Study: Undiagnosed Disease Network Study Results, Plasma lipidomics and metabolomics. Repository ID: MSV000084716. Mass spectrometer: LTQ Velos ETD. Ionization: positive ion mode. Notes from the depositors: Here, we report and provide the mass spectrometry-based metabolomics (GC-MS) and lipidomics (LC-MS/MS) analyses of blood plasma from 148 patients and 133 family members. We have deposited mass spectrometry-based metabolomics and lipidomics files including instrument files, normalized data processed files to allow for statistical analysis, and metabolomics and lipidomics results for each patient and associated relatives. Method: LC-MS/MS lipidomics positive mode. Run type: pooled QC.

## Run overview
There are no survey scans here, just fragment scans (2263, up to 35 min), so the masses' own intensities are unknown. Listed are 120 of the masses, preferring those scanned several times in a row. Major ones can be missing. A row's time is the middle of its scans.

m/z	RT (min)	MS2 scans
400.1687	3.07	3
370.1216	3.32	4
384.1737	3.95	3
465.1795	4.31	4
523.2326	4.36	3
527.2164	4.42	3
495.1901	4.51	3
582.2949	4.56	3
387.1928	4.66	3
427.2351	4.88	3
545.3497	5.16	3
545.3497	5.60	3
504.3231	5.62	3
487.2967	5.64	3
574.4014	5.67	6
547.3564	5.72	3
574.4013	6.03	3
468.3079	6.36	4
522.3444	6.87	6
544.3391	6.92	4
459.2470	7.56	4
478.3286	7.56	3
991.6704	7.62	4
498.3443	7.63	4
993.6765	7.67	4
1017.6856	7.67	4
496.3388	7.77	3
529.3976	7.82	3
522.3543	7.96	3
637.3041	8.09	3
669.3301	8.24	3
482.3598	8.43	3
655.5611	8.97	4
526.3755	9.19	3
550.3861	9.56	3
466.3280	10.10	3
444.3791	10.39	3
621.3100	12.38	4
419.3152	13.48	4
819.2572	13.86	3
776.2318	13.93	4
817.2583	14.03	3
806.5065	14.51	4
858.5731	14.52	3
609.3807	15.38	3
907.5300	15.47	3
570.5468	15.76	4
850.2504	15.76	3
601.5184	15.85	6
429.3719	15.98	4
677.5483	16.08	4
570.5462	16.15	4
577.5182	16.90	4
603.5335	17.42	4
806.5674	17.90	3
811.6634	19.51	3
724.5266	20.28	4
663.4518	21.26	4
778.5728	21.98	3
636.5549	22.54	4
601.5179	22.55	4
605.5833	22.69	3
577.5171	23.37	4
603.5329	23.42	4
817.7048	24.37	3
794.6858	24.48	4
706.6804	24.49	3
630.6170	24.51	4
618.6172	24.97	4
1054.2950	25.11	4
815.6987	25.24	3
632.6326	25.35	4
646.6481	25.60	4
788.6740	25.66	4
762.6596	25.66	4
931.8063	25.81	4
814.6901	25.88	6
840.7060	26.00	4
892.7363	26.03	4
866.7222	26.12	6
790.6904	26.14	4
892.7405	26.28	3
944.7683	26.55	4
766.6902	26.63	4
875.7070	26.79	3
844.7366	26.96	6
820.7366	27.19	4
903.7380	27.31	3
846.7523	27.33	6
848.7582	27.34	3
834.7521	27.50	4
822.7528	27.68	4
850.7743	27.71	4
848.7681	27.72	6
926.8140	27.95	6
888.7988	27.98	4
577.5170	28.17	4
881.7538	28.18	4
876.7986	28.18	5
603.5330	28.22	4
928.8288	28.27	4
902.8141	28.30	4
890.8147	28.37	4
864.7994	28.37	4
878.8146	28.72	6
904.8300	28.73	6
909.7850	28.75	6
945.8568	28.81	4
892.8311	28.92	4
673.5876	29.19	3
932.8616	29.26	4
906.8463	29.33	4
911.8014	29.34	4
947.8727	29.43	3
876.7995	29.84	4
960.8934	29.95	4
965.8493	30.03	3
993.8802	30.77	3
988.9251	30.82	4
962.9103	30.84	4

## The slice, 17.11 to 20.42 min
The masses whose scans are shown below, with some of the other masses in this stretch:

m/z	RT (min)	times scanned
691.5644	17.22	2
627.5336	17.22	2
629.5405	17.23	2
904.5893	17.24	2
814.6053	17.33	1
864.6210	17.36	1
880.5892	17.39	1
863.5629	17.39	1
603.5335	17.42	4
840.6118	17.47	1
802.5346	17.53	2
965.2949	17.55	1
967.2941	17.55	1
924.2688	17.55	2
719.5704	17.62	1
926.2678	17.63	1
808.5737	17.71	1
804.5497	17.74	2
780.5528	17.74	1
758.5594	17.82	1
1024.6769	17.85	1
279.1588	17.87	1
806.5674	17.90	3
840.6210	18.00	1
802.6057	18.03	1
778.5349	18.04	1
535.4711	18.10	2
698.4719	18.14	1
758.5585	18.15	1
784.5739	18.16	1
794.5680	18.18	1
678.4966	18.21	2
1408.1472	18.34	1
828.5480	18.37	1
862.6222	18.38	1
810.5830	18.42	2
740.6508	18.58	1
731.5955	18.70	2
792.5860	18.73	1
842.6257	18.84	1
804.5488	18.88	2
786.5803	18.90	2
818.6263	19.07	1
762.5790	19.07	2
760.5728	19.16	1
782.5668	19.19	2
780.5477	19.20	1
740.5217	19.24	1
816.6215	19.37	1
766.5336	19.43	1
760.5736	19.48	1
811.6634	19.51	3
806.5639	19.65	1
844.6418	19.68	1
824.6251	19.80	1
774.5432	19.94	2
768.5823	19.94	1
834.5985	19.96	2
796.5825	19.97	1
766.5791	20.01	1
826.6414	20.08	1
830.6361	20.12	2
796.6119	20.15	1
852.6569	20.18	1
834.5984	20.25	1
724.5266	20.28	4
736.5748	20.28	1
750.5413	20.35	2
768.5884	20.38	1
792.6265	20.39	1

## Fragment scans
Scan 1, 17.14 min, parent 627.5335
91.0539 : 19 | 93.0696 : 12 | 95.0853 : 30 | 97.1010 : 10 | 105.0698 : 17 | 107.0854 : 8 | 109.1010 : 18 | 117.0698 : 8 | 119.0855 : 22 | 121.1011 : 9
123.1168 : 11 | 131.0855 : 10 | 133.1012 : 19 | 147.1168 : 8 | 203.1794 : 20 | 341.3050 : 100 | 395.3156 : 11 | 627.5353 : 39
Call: Tentative composition C41H71O4+.
Peak assignments:
  m/z 91.0539 C7H7+
  m/z 93.0696 C7H9+
  m/z 95.0853 C7H11+
  m/z 97.1010 C7H13+
  m/z 105.0698 C8H9+
  m/z 107.0854 C8H11+
  m/z 109.1010 C8H13+
  m/z 117.0698 C9H9+
  m/z 119.0855 C9H11+
  m/z 121.1011 C9H13+
  m/z 123.1168 C9H15+
  m/z 131.0855 C10H11+
  m/z 133.1012 C10H13+
  m/z 147.1168 C11H15+
  m/z 203.1794 C15H23+
  m/z 341.3050 C21H41O3+
  m/z 395.3156 C24H43O4+
  m/z 627.5353 precursor

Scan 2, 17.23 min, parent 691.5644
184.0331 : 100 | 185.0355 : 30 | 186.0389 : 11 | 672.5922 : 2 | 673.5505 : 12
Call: Reads as inorganic or metal-containing ion. This scan alone may not settle the call.

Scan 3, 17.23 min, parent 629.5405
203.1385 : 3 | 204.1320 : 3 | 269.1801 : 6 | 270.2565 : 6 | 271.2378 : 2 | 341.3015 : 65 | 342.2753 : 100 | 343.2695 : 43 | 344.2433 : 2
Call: Tentative composition C41H71O4+. What was isolated is the M+2 isotope of that ion.

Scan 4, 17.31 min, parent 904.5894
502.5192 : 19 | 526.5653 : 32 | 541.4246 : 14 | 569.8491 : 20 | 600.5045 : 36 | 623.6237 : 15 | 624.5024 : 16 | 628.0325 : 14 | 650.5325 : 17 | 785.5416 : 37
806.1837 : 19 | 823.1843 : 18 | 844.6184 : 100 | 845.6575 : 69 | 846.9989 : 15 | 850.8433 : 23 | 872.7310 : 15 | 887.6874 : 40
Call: Tentative composition C47H87NO13P+.

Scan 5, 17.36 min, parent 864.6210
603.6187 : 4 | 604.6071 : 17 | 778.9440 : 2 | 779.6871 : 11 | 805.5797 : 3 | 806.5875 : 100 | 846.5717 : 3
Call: Tentative composition C46H90NO11S+. This scan alone may not settle the call.

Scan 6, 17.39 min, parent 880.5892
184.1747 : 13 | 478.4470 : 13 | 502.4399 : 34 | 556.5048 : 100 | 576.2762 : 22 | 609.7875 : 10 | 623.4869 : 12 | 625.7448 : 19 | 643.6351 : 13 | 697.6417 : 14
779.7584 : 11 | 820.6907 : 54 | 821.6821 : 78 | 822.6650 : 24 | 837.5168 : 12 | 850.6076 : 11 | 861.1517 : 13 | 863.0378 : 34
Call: Tentative composition C45H87NO13P+. Much of the strong signal is not assigned to this ion.

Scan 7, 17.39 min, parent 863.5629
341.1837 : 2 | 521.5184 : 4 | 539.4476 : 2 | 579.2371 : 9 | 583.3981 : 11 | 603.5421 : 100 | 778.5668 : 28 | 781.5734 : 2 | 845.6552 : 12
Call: Tentative composition C45H84O13P+.

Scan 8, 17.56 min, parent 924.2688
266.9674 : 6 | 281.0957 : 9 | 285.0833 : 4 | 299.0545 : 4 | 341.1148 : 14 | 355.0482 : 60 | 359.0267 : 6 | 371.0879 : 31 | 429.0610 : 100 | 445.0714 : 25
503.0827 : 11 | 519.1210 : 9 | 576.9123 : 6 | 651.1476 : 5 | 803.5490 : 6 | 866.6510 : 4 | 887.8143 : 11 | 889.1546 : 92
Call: Reads as siloxane background ion. This scan alone may not settle the call.

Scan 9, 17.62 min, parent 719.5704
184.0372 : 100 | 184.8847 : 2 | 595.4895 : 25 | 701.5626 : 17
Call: Likely the lipid SM 34:1;O3 (C39H79N2O7P, [M+H]+). This scan alone may not settle the call.
Peak assignments:
  m/z 184.0372 C4H11NO5P+

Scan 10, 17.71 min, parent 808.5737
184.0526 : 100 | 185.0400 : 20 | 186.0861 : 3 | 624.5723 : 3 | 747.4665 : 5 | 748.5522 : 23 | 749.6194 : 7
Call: Tentative composition C46H81NO8P+. What was isolated is the M+2 isotope of that ion.

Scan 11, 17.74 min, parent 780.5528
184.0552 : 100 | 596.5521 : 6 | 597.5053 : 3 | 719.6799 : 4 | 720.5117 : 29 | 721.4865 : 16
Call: Tentative composition C44H79NO8P+. Much of the strong signal is not assigned to this ion.

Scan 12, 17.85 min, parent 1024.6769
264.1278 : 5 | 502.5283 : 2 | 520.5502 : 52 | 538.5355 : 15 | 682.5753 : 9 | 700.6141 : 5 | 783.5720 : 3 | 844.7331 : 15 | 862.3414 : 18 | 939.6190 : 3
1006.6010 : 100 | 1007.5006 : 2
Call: Tentative composition C52H98NO18+. This scan alone may not settle the call. Much of the strong signal is not assigned to this ion.

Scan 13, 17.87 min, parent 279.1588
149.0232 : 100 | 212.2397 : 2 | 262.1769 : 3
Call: C16H23O4+; most likely C16H22O4 as [M+H]+. No structure assigned. Class: Benzene and substituted derivatives.
Chance of each structure for C16H22O4 [M+H]+:
  Diisobutyl phthalate, CC(C)COC(=O)c1ccccc1C(=O)OCC(C)C: 29%
  Dibutyl phthalate, CCCCOC(=O)c1ccccc1C(=O)OCCCC: 8%
  Octyl hydrogen phthalate, CCCCCCCCOC(=O)c1ccccc1C(=O)O: 6%
  not listed: 57%
Peak assignments:
  m/z 149.0232 C8H5O3+

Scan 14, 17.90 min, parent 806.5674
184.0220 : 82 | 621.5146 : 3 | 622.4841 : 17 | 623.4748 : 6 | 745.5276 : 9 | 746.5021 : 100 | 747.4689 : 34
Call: Tentative composition C46H81NO8P+. This scan alone may not settle the call. Much of the strong signal is not assigned to this ion.

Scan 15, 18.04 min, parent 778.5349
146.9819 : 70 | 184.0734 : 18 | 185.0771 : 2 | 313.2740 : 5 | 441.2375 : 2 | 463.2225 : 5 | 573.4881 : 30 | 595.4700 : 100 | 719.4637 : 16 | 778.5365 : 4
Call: Tentative composition C42H78NNaO8P+. Class: Glycerophospholipids.
Peak assignments:
  m/z 146.9819 C2H5NaO4P+
  m/z 313.2740 C19H37O3+
  m/z 463.2225 C23H37NaO6P+
  m/z 573.4881 C37H65O4+
  m/z 719.4637 C39H69NaO8P+ loss of C3H9N
  m/z 778.5365 precursor

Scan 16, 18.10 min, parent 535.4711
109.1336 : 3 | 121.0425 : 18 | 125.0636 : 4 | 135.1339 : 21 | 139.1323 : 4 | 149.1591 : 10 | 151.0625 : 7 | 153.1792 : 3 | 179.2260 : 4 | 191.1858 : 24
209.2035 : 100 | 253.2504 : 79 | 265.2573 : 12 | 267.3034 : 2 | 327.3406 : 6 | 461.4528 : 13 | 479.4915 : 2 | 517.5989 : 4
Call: The ion is C34H63O4+. This scan alone may not settle the call.

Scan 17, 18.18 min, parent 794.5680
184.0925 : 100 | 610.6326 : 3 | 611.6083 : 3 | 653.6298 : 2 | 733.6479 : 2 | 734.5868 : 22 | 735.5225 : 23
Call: Tentative composition C45H81NO8P+. This scan alone may not settle the call. Much of the strong signal is not assigned to this ion.

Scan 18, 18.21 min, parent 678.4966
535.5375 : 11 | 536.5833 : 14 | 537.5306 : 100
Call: Tentative composition C36H71NO8P+. What was isolated is the M+2 isotope of that ion.

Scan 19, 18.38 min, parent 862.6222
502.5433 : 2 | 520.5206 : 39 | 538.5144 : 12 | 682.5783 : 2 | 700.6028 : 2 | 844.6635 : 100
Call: The ion is C46H88NO13+. This scan alone may not settle the call. Much of the strong signal is not assigned to this ion.

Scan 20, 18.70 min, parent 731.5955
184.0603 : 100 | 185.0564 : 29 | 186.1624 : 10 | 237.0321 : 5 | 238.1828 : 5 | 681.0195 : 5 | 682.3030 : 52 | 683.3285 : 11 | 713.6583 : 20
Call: Tentative composition C41H82N2O6P+. What was isolated is the M+2 isotope of that ion.

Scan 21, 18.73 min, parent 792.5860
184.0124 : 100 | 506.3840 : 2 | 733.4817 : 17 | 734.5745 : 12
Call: Tentative composition C46H83NO7P+. This scan alone may not settle the call.

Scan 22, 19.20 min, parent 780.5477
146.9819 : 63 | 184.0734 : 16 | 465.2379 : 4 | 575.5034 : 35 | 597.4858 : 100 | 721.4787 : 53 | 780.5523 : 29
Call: C42H80NNaO8P+; most likely C42H80NO8P as [M+Na]+. No structure assigned. Class: Glycerophospholipids.
Peak assignments:
  m/z 146.9819 C2H5NaO4P+
  m/z 465.2379 C23H39NaO6P+
  m/z 721.4787 C39H71NaO8P+ loss of C3H9N
  m/z 780.5523 precursor

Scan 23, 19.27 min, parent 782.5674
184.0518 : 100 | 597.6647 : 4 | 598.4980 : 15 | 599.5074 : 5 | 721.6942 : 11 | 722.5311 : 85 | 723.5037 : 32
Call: Tentative composition C44H81NO8P+. This scan alone may not settle the call.

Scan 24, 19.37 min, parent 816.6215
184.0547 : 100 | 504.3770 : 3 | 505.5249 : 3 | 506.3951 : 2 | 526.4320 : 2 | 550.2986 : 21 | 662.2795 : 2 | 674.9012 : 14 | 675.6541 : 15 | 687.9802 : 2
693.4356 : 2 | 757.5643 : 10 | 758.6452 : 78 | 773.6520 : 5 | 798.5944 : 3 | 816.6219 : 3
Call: Tentative composition C44H87N3O8P+. This ion alone may not settle the call.

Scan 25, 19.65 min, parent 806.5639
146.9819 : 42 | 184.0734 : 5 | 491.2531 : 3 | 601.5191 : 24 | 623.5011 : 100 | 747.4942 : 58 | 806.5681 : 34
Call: Likely the lipid PC 36:3 (C44H82NO8P, [M+Na]+).
Peak assignments:
  m/z 146.9819 C2H5NaO4P+
  m/z 747.4942 C41H73NaO8P+ loss of C3H9N
  m/z 806.5681 precursor

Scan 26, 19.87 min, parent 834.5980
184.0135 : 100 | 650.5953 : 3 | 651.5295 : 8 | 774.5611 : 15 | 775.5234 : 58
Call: Tentative composition C48H85NO8P+. This scan alone may not settle the call.
Peak assignments:
  m/z 651.5295 C36H76O7P+
  m/z 775.5234 C45H76O8P+ loss of C3H9N

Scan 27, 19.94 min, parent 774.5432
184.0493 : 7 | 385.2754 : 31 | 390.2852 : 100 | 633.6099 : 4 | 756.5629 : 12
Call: Tentative composition C45H77NO7P+.

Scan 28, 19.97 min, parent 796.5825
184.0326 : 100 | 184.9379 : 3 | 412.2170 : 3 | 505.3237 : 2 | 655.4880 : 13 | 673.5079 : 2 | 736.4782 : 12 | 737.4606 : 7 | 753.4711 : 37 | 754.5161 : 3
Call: The ion is C45H83NO8P+. This scan alone may not settle the call.

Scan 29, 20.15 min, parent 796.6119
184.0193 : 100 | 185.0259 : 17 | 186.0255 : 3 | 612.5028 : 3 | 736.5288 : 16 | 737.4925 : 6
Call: Tentative composition C46H85NO7P+. What was isolated is the M+2 isotope of that ion.

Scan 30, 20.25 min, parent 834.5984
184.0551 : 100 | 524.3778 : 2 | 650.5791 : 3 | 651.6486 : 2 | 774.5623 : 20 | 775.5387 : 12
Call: Tentative composition C48H85NO8P+. This scan alone may not settle the call. Much of the strong signal is not assigned to this ion.

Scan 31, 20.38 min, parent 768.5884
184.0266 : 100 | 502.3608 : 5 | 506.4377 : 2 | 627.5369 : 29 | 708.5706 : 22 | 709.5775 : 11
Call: Tentative composition C44H83NO7P+. This scan alone may not settle the call.

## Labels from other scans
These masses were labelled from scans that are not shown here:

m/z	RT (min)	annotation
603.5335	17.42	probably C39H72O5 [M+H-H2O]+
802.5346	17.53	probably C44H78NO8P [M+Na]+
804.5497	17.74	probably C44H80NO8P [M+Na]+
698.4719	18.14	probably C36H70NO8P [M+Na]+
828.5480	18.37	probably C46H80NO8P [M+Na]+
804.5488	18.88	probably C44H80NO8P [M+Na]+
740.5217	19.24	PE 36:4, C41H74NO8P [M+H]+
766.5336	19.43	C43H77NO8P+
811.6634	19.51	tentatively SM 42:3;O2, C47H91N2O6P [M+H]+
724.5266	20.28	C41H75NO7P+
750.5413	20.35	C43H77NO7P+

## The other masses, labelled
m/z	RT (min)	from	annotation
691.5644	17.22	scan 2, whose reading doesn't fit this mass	unassigned
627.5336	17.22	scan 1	tentatively C41H71O4+
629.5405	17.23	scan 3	perhaps an isotope peak of C41H71O4+
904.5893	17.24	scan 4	tentatively C47H87NO13P+
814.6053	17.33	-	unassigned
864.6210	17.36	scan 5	tentatively C46H90NO11S+
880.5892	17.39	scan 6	tentatively C45H87NO13P+ (the spectrum may be mixed)
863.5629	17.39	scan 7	tentatively C45H84O13P+
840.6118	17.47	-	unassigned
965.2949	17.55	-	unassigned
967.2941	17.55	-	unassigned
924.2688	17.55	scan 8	probably a siloxane background ion
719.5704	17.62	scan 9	likely SM 34:1;O3, C39H79N2O7P [M+H]+
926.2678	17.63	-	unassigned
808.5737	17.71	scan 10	perhaps an isotope peak of C46H81NO8P+
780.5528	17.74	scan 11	tentatively C44H79NO8P+ (the spectrum may be mixed)
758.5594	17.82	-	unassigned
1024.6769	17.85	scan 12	tentatively C52H98NO18+ (the spectrum may be mixed)
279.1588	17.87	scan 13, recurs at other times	probably C16H22O4 [M+H]+ (perhaps background, or a peak's tail)
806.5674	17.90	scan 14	tentatively C46H81NO8P+ (the spectrum may be mixed)
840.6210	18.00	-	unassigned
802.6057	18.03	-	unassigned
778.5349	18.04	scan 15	tentatively C42H78NNaO8P+
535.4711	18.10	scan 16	probably C34H63O4+
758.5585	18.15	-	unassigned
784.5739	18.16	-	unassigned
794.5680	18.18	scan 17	tentatively C45H81NO8P+ (the spectrum may be mixed)
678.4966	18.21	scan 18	perhaps an isotope peak of C36H71NO8P+
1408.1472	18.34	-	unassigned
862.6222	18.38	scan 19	probably C46H88NO13+ (the spectrum may be mixed)
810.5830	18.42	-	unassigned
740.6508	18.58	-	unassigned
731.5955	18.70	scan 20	perhaps an isotope peak of C41H82N2O6P+
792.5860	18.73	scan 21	tentatively C46H83NO7P+
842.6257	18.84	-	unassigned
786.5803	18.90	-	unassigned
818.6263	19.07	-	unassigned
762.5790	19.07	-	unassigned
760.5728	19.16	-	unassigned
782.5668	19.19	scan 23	tentatively C44H81NO8P+
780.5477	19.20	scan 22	probably C42H80NO8P [M+Na]+
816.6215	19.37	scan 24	tentatively C44H87N3O8P+
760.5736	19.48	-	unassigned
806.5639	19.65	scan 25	likely PC 36:3, C44H82NO8P [M+Na]+
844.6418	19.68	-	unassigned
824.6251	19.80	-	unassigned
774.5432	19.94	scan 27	tentatively C45H77NO7P+
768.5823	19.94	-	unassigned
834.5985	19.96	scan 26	tentatively C48H85NO8P+
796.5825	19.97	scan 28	probably C45H83NO8P+
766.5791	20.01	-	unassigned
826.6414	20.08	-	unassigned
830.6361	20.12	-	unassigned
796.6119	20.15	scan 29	perhaps an isotope peak of C46H85NO7P+
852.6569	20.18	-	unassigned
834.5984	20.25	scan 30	tentatively C48H85NO8P+ (the spectrum may be mixed)
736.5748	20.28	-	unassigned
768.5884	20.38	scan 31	tentatively C44H83NO7P+
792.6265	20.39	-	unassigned